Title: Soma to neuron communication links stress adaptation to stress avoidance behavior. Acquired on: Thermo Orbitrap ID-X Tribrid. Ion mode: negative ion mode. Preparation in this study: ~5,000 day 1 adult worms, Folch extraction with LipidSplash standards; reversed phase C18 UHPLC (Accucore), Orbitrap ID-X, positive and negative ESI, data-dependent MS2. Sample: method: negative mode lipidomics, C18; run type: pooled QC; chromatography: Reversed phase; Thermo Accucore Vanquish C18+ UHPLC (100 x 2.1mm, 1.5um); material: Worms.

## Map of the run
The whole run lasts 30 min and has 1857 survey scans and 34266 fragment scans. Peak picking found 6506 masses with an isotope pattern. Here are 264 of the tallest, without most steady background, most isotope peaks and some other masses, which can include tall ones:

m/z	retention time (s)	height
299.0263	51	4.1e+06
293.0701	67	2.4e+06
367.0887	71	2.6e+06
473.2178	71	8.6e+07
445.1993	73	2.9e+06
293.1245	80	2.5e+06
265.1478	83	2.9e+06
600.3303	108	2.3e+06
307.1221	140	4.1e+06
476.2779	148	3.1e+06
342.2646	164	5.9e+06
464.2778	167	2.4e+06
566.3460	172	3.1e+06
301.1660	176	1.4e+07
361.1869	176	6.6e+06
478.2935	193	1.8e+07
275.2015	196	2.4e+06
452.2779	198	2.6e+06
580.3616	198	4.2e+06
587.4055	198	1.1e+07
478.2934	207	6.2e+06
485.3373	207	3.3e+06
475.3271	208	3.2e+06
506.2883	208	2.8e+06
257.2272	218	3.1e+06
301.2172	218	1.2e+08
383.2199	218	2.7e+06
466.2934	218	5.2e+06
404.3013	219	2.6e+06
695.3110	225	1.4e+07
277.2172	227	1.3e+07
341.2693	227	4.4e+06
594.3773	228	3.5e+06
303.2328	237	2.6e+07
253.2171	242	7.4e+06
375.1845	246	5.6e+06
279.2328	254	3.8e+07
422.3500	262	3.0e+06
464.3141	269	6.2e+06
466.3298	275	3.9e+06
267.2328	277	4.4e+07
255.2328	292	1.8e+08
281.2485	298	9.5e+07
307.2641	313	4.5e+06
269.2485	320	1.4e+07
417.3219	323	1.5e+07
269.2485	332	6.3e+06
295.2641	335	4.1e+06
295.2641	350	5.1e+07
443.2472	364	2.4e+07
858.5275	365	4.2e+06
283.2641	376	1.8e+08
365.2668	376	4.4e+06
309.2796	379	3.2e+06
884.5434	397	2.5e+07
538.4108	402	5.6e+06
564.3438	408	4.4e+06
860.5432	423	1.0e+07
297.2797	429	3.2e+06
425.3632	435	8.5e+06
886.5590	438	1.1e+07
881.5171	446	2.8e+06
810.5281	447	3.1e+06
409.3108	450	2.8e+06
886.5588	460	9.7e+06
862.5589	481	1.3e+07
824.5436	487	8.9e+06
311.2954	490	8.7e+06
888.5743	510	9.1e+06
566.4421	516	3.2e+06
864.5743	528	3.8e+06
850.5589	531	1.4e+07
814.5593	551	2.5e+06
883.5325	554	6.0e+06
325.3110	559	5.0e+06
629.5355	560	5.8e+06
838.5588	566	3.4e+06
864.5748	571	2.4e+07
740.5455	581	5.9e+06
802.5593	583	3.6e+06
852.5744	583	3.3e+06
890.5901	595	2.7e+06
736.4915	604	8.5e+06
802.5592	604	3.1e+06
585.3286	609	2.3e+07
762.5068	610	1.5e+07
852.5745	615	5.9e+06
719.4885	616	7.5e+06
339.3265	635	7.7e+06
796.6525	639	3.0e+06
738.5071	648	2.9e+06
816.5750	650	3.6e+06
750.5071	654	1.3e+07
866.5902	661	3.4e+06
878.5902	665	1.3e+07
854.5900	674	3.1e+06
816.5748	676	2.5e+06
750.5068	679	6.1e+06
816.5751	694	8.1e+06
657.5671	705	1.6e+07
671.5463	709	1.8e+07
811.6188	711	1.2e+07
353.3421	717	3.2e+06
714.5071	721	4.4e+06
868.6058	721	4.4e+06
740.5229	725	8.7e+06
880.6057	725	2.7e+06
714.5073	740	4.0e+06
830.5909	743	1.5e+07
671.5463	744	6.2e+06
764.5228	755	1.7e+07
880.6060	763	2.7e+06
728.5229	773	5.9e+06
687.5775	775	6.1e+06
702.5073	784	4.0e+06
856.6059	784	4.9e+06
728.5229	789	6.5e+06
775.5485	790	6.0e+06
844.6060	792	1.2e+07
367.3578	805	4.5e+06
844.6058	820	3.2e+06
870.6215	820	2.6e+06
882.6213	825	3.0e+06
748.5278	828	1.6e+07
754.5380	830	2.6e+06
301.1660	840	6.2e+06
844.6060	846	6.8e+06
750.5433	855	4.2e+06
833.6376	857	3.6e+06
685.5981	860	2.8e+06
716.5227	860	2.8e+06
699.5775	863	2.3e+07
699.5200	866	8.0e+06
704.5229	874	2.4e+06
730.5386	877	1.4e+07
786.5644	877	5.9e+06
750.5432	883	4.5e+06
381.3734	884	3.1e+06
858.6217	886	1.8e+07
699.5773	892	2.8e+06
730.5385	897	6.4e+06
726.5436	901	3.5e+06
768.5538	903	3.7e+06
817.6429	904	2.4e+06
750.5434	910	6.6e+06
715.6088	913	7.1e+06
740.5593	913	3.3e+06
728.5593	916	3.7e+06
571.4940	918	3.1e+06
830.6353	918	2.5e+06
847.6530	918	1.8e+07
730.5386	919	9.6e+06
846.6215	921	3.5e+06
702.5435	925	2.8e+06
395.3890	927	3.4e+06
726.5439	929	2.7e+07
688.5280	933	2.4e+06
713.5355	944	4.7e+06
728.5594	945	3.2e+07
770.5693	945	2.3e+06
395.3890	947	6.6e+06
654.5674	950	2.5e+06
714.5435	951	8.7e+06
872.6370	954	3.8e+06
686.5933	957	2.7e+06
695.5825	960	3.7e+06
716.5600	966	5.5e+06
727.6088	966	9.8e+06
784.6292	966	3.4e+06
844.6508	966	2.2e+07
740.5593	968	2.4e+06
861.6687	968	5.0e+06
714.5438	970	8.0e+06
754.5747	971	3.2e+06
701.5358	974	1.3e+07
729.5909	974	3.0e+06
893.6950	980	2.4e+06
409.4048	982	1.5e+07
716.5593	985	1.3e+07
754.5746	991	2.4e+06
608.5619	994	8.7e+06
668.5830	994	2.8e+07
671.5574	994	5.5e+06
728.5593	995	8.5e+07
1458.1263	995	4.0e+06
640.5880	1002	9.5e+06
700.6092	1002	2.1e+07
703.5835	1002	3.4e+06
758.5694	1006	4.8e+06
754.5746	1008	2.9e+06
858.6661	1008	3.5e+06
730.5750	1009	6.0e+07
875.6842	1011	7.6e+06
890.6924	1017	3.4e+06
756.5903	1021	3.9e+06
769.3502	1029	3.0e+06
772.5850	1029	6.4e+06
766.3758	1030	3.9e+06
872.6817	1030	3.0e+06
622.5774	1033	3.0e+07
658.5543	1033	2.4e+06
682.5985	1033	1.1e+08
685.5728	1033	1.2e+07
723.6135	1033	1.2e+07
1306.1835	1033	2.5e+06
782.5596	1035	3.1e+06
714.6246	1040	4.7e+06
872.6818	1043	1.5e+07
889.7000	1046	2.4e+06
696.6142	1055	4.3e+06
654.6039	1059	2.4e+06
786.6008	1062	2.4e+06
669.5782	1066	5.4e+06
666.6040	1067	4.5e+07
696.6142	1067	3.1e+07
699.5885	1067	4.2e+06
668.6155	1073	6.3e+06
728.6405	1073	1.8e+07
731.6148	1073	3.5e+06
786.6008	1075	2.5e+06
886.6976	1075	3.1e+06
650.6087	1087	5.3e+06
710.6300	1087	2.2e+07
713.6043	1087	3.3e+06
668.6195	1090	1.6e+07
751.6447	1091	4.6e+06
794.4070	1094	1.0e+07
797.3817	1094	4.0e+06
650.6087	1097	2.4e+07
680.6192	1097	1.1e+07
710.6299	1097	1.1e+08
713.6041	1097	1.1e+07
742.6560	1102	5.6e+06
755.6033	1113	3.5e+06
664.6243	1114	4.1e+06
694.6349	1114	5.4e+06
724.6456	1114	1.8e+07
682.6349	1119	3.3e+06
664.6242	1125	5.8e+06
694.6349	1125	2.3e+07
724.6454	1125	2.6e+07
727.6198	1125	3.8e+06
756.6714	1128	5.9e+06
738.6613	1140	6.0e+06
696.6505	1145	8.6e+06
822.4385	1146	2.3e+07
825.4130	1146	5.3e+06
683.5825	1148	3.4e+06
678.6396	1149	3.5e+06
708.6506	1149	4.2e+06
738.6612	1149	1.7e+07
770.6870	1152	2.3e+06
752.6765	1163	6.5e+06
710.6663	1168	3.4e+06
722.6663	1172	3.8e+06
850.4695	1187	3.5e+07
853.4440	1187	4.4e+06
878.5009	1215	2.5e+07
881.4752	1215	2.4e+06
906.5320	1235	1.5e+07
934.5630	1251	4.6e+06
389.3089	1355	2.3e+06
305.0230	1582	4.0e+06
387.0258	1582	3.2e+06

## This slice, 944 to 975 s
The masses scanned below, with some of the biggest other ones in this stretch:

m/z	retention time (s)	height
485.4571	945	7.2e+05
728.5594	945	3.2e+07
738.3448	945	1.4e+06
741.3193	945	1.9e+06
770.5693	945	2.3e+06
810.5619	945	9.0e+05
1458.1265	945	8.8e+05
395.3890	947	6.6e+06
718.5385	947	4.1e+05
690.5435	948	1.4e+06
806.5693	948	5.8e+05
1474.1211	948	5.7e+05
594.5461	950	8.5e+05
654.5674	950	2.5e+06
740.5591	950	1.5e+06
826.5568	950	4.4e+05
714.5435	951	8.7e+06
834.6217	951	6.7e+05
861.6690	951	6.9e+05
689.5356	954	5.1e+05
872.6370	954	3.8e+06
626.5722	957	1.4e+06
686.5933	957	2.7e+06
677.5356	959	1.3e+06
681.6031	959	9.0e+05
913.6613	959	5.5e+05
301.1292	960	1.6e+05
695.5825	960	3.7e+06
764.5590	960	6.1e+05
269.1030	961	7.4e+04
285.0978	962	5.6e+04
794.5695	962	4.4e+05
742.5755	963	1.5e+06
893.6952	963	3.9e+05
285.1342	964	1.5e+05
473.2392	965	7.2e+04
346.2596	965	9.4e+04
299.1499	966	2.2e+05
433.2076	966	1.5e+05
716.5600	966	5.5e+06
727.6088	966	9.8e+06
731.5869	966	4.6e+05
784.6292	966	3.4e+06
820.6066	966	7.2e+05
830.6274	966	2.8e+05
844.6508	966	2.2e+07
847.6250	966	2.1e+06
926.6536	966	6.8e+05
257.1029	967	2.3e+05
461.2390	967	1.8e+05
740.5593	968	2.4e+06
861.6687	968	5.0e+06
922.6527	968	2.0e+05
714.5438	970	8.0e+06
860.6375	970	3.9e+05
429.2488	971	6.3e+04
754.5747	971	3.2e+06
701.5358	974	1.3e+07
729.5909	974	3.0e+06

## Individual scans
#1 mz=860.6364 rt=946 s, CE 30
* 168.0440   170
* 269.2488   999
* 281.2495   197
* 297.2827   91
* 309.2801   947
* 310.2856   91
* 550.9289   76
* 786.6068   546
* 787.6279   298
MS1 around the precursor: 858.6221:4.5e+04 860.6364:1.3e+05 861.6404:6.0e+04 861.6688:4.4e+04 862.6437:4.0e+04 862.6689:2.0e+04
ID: Ion formula C47H91NO10P-; adduct and structure open. Estimated probability 0.98.

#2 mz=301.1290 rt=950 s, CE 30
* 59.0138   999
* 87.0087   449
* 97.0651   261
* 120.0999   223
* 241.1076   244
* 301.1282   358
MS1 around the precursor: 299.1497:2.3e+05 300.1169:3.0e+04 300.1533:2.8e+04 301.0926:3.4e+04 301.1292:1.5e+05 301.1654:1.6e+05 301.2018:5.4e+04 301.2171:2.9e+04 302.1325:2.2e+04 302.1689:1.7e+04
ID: Ion formula C14H21O7-; adduct and structure open. Estimated probability 0.98.

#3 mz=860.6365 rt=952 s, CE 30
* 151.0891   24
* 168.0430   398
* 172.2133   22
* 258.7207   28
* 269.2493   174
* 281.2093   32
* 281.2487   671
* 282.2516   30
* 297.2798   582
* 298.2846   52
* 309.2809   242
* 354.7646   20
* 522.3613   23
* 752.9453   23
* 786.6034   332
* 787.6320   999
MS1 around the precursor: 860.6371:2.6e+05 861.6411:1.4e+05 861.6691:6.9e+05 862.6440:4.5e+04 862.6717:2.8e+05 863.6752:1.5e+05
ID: The fragments point to phosphatidylcholine: PC 18:1_19:0, C45H88NO8P, [M+CH3COO]-. Chain lengths come from the fragments; sn-positions and double-bond positions are open.

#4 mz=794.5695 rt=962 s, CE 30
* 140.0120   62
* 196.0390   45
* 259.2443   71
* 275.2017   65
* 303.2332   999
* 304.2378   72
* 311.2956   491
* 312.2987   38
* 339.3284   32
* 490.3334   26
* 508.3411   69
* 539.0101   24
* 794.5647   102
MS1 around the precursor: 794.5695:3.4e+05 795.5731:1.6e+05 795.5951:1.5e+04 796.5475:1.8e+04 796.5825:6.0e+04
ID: Fragment formulas: 508.3411 C25H51NO7P-, 311.2956 C20H39O2-, 303.2332 C20H31O2-. PE 20:0_20:4, C45H82NO8P, [M-H]-; phosphatidylethanolamine by its class-specific fragments.

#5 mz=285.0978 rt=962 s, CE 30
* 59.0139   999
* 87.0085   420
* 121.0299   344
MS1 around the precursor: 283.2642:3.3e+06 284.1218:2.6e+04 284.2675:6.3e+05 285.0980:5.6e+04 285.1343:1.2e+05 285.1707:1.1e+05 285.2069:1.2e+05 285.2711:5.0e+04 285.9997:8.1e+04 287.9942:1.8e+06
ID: Ion formula C13H17O7-; adduct and structure open. Another ion of the same compound would help confirm this. Estimated probability 0.97.

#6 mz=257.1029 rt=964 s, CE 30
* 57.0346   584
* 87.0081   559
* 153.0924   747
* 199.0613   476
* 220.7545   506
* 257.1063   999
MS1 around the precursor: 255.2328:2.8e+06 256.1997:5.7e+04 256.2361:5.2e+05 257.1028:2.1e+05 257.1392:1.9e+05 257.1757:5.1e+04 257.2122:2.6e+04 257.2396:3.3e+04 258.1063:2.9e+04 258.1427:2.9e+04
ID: Fragment formulas: 153.0924 C9H13O2-, 57.0346 C3H5O-. Best ion formula, uncertain: C12H17O6-. Estimated probability 0.90. The spectrum may be mixed.
Possible structures for C12H18O6 [M-H]- (probability):
  0.05 2,7-diacetyloctanedioic acid, CC(=O)C(CCCCC(C(C)=O)C(=O)O)C(=O)O
  0.05 CC1(C)OC2COC3(COC(C)(C)O3)C(=O)C2O1
  0.04 2,6-diacetyl-3-methylheptanedioic acid, CC(=O)C(CCC(C)C(C(C)=O)C(=O)O)C(=O)O
  0.86 something else

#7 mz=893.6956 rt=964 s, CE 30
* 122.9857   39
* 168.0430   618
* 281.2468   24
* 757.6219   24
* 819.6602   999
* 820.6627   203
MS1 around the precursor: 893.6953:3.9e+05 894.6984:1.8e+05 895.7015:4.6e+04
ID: A weak lead: SM 41:0;O4, C46H95N2O8P, [M+CH3COO]-. Estimated probability 0.95.

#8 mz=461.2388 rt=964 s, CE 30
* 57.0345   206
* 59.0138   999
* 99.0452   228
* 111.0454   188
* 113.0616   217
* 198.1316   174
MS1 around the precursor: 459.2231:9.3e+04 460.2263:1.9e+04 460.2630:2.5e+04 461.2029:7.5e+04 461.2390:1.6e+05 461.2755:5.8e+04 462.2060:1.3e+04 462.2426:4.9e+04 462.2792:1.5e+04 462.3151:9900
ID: Assigned product ions: 99.0452 C5H7O2-, 59.0138 C2H3O2-. Best ion formula, uncertain: C22H37O10-. Estimated probability 0.71.

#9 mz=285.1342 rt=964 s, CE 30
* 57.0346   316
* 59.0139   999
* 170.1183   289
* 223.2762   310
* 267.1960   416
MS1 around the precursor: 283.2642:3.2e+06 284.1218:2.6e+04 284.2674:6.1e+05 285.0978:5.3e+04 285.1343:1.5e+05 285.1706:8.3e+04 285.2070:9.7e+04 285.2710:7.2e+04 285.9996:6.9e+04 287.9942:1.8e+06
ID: Peaks explained: 59.0139 C2H3O2-, 57.0346 C3H5O-. Best ion formula, uncertain: C14H21O6-. Estimated probability 0.90. The spectrum may be mixed.

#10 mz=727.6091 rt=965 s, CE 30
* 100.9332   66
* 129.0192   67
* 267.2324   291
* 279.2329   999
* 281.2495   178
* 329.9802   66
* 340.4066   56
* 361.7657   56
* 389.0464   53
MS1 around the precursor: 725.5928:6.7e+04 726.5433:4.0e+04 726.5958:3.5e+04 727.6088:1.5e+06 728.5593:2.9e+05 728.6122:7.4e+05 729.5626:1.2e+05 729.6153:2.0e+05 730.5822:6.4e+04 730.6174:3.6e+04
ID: Best ion formula, uncertain: C43H83O8-. Another ion of the same compound would help confirm this. Estimated probability 0.67.

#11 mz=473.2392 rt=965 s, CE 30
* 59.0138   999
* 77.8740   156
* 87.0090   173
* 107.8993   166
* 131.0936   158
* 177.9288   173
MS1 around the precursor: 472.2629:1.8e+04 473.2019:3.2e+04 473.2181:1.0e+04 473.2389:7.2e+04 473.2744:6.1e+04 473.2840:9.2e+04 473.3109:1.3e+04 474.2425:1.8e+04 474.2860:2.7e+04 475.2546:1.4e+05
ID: Best ion formula, uncertain: C23H37O10-. A better scan would help confirm this. Estimated probability 0.71. The spectrum may be mixed.

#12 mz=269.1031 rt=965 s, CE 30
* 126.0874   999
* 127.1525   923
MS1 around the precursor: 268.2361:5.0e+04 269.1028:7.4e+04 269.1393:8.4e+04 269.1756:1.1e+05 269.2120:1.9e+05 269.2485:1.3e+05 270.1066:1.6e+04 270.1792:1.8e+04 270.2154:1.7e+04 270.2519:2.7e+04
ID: Best ion formula, uncertain: C13H17O6-. A better scan would help confirm this. The spectrum may be mixed.

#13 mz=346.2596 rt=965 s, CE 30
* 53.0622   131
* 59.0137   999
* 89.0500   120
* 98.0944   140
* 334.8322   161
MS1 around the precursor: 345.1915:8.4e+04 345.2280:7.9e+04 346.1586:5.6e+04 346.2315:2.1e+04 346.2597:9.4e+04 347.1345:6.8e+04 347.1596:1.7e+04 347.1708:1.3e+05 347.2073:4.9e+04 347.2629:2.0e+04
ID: Ion formula C18H36NO5-; adduct and structure open. Estimated probability 0.90.

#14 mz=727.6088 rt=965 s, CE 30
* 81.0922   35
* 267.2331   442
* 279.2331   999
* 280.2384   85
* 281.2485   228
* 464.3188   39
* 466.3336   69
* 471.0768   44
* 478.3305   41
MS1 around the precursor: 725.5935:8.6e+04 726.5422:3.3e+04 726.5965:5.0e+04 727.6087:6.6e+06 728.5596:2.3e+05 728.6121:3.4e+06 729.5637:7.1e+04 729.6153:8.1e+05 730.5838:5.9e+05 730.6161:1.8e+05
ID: Best ion formula, uncertain: C43H83O8-. Another ion of the same compound would help confirm this. Estimated probability 0.65.

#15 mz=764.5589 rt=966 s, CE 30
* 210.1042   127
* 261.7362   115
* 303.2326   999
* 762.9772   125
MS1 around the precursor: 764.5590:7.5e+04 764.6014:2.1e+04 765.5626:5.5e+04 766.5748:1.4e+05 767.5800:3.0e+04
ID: Likely formula C44H80NO7P ([M-H]-, ion C44H79NO7P-). Estimated probability 0.72. Likely class: Glycerophospholipids.

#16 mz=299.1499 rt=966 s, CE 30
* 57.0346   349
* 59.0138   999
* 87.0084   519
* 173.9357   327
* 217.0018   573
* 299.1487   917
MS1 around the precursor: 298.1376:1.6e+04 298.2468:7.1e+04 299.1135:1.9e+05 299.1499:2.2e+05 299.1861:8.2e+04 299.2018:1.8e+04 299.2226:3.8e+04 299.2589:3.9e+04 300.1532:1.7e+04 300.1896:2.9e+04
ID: Ion formula C15H23O6-; adduct and structure open. A better scan would help confirm this. Estimated probability 0.95. The spectrum may be mixed.

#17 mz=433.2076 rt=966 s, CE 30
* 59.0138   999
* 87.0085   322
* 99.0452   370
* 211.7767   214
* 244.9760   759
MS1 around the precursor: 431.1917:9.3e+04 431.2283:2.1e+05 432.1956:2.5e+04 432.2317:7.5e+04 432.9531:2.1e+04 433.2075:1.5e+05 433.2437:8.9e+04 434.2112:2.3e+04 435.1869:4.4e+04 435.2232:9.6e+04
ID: Best ion formula, uncertain: C20H33O10-. A better scan would help confirm this. Estimated probability 0.89.

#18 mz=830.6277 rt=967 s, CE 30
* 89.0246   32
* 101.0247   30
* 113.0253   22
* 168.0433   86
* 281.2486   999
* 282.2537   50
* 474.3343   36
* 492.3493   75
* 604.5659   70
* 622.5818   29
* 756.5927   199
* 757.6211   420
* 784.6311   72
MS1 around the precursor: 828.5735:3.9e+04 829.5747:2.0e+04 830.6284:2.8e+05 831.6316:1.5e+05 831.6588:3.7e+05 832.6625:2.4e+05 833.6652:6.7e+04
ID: Assigned ions: 756.5927 C43H83NO7P-, 604.5659 C39H74NO3-, 281.2486 C18H33O2-, 168.0433 C4H11NO4P-. Ion formula C46H89NO9P-; adduct and structure open. Estimated probability 1.00. Likely class: Glycerophospholipids.

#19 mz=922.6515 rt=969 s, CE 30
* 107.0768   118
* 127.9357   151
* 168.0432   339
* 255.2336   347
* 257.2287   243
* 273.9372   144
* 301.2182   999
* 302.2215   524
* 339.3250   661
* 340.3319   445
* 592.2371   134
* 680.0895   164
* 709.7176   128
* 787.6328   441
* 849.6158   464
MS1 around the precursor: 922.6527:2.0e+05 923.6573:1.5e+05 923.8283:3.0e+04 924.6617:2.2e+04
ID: Best ion formula, uncertain: C52H93NO10P-. A better scan would help confirm this.

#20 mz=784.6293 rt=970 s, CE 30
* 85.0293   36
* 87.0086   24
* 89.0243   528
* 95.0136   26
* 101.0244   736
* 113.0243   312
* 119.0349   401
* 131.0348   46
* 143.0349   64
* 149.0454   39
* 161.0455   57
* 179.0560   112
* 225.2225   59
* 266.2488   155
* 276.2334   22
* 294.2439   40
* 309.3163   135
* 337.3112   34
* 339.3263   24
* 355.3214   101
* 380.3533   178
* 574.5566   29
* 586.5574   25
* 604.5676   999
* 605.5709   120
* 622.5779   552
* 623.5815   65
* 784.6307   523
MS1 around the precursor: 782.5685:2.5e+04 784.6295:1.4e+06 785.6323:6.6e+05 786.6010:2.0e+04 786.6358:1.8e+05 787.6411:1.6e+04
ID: Lipid HexCer 39:1;O3 (C45H87NO9, [M-H]-); chains and positions are not fixed. Estimated probability 0.92.

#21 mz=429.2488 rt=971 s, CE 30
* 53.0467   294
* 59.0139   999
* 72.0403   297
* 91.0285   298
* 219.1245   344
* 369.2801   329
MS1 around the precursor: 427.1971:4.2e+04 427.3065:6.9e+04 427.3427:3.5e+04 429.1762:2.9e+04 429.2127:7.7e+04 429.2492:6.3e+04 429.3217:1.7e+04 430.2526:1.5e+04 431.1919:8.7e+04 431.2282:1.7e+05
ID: Best ion formula, uncertain: C22H37O8-. A better scan would help confirm this. Estimated probability 0.83. The spectrum may be mixed.

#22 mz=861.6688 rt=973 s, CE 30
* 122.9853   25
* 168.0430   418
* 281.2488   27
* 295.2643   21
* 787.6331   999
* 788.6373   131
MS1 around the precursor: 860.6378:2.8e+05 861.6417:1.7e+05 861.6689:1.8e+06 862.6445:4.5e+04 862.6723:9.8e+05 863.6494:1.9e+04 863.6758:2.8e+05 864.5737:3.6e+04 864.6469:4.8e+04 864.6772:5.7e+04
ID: Lipid SM 40:1;O3 (C45H91N2O7P, [M+CH3COO]-); chains and positions are not fixed. Estimated probability 0.96.

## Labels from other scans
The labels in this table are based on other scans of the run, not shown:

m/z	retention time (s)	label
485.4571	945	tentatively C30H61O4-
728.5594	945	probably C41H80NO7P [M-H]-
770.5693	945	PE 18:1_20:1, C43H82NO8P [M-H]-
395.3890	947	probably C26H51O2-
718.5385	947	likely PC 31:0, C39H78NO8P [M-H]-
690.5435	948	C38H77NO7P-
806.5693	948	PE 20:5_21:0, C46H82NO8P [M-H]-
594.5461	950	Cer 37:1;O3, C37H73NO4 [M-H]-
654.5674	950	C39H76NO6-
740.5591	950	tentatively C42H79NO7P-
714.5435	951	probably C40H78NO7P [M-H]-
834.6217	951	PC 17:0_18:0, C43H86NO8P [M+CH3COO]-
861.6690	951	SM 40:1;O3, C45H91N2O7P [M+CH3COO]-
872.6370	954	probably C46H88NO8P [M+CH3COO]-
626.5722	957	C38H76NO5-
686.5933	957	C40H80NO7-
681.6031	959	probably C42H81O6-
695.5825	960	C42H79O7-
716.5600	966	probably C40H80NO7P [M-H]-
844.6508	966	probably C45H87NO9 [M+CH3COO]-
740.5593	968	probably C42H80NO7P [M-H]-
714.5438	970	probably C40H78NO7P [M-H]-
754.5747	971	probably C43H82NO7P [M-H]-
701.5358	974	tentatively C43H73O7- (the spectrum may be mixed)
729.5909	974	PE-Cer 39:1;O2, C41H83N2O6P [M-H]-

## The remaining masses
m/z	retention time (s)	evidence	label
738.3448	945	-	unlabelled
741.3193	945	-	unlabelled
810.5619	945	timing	probably [M-H+CH3COONa]- of the molecule that gives 728.5594 (C41H80NO7P)
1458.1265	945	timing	probably [2M-H]- of the molecule that gives 728.5594 (C41H80NO7P)
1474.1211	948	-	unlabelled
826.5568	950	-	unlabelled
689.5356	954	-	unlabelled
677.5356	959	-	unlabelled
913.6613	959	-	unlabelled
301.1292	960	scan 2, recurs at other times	C14H21O7- (perhaps background, or a peak's tail)
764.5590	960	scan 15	probably C44H80NO7P [M-H]-
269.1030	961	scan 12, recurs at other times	tentatively C13H17O6- (the spectrum may be mixed) (perhaps background, or a peak's tail)
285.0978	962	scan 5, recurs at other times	probably C13H17O7- (perhaps background, or a peak's tail)
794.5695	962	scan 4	PE 20:0_20:4, C45H82NO8P [M-H]-
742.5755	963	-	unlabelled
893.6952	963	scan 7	tentatively SM 41:0;O4, C46H95N2O8P [M+CH3COO]-
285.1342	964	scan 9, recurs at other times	tentatively C14H21O6- (the spectrum may be mixed) (perhaps background, or a peak's tail)
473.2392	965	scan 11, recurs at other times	tentatively C23H37O10- (the spectrum may be mixed) (perhaps background, or a peak's tail)
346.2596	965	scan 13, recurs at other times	C18H36NO5- (perhaps background, or a peak's tail)
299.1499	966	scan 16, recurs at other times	probably C15H23O6- (the spectrum may be mixed) (perhaps background, or a peak's tail)
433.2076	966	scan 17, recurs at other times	tentatively C20H33O10- (perhaps background, or a peak's tail)
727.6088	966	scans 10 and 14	tentatively C43H83O8-
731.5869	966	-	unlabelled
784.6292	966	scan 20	HexCer 39:1;O3, C45H87NO9 [M-H]-
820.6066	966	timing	probably [M+Cl]- of the molecule that gives 784.6292 (HexCer 39:1;O3)
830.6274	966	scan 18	C46H89NO9P-
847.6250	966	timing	probably [M+NO3]- of the molecule that gives 784.6292 (HexCer 39:1;O3)
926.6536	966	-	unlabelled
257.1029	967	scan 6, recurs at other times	tentatively C12H17O6- (the spectrum may be mixed) (perhaps background, or a peak's tail)
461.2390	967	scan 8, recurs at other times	tentatively C22H37O10- (perhaps background, or a peak's tail)
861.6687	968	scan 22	SM 40:1;O3, C45H91N2O7P [M+CH3COO]-
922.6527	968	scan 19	tentatively C52H93NO10P-
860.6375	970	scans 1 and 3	PC 18:1_19:0, C45H88NO8P [M+CH3COO]-
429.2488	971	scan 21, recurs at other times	tentatively C22H37O8- (the spectrum may be mixed) (perhaps background, or a peak's tail)

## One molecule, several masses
- At 945 s, 3 masses probably come from one molecule, C41H80NO7P: 728.5594 [M-H]-, 810.5619 [M-H+CH3COONa]- and 1458.1265 [2M-H]-.
- At 966 s, 3 masses probably come from one molecule, HexCer 39:1;O3 (C45H87NO9): 784.6292 [M-H]-, 820.6066 [M+Cl]- and 847.6250 [M+NO3]-.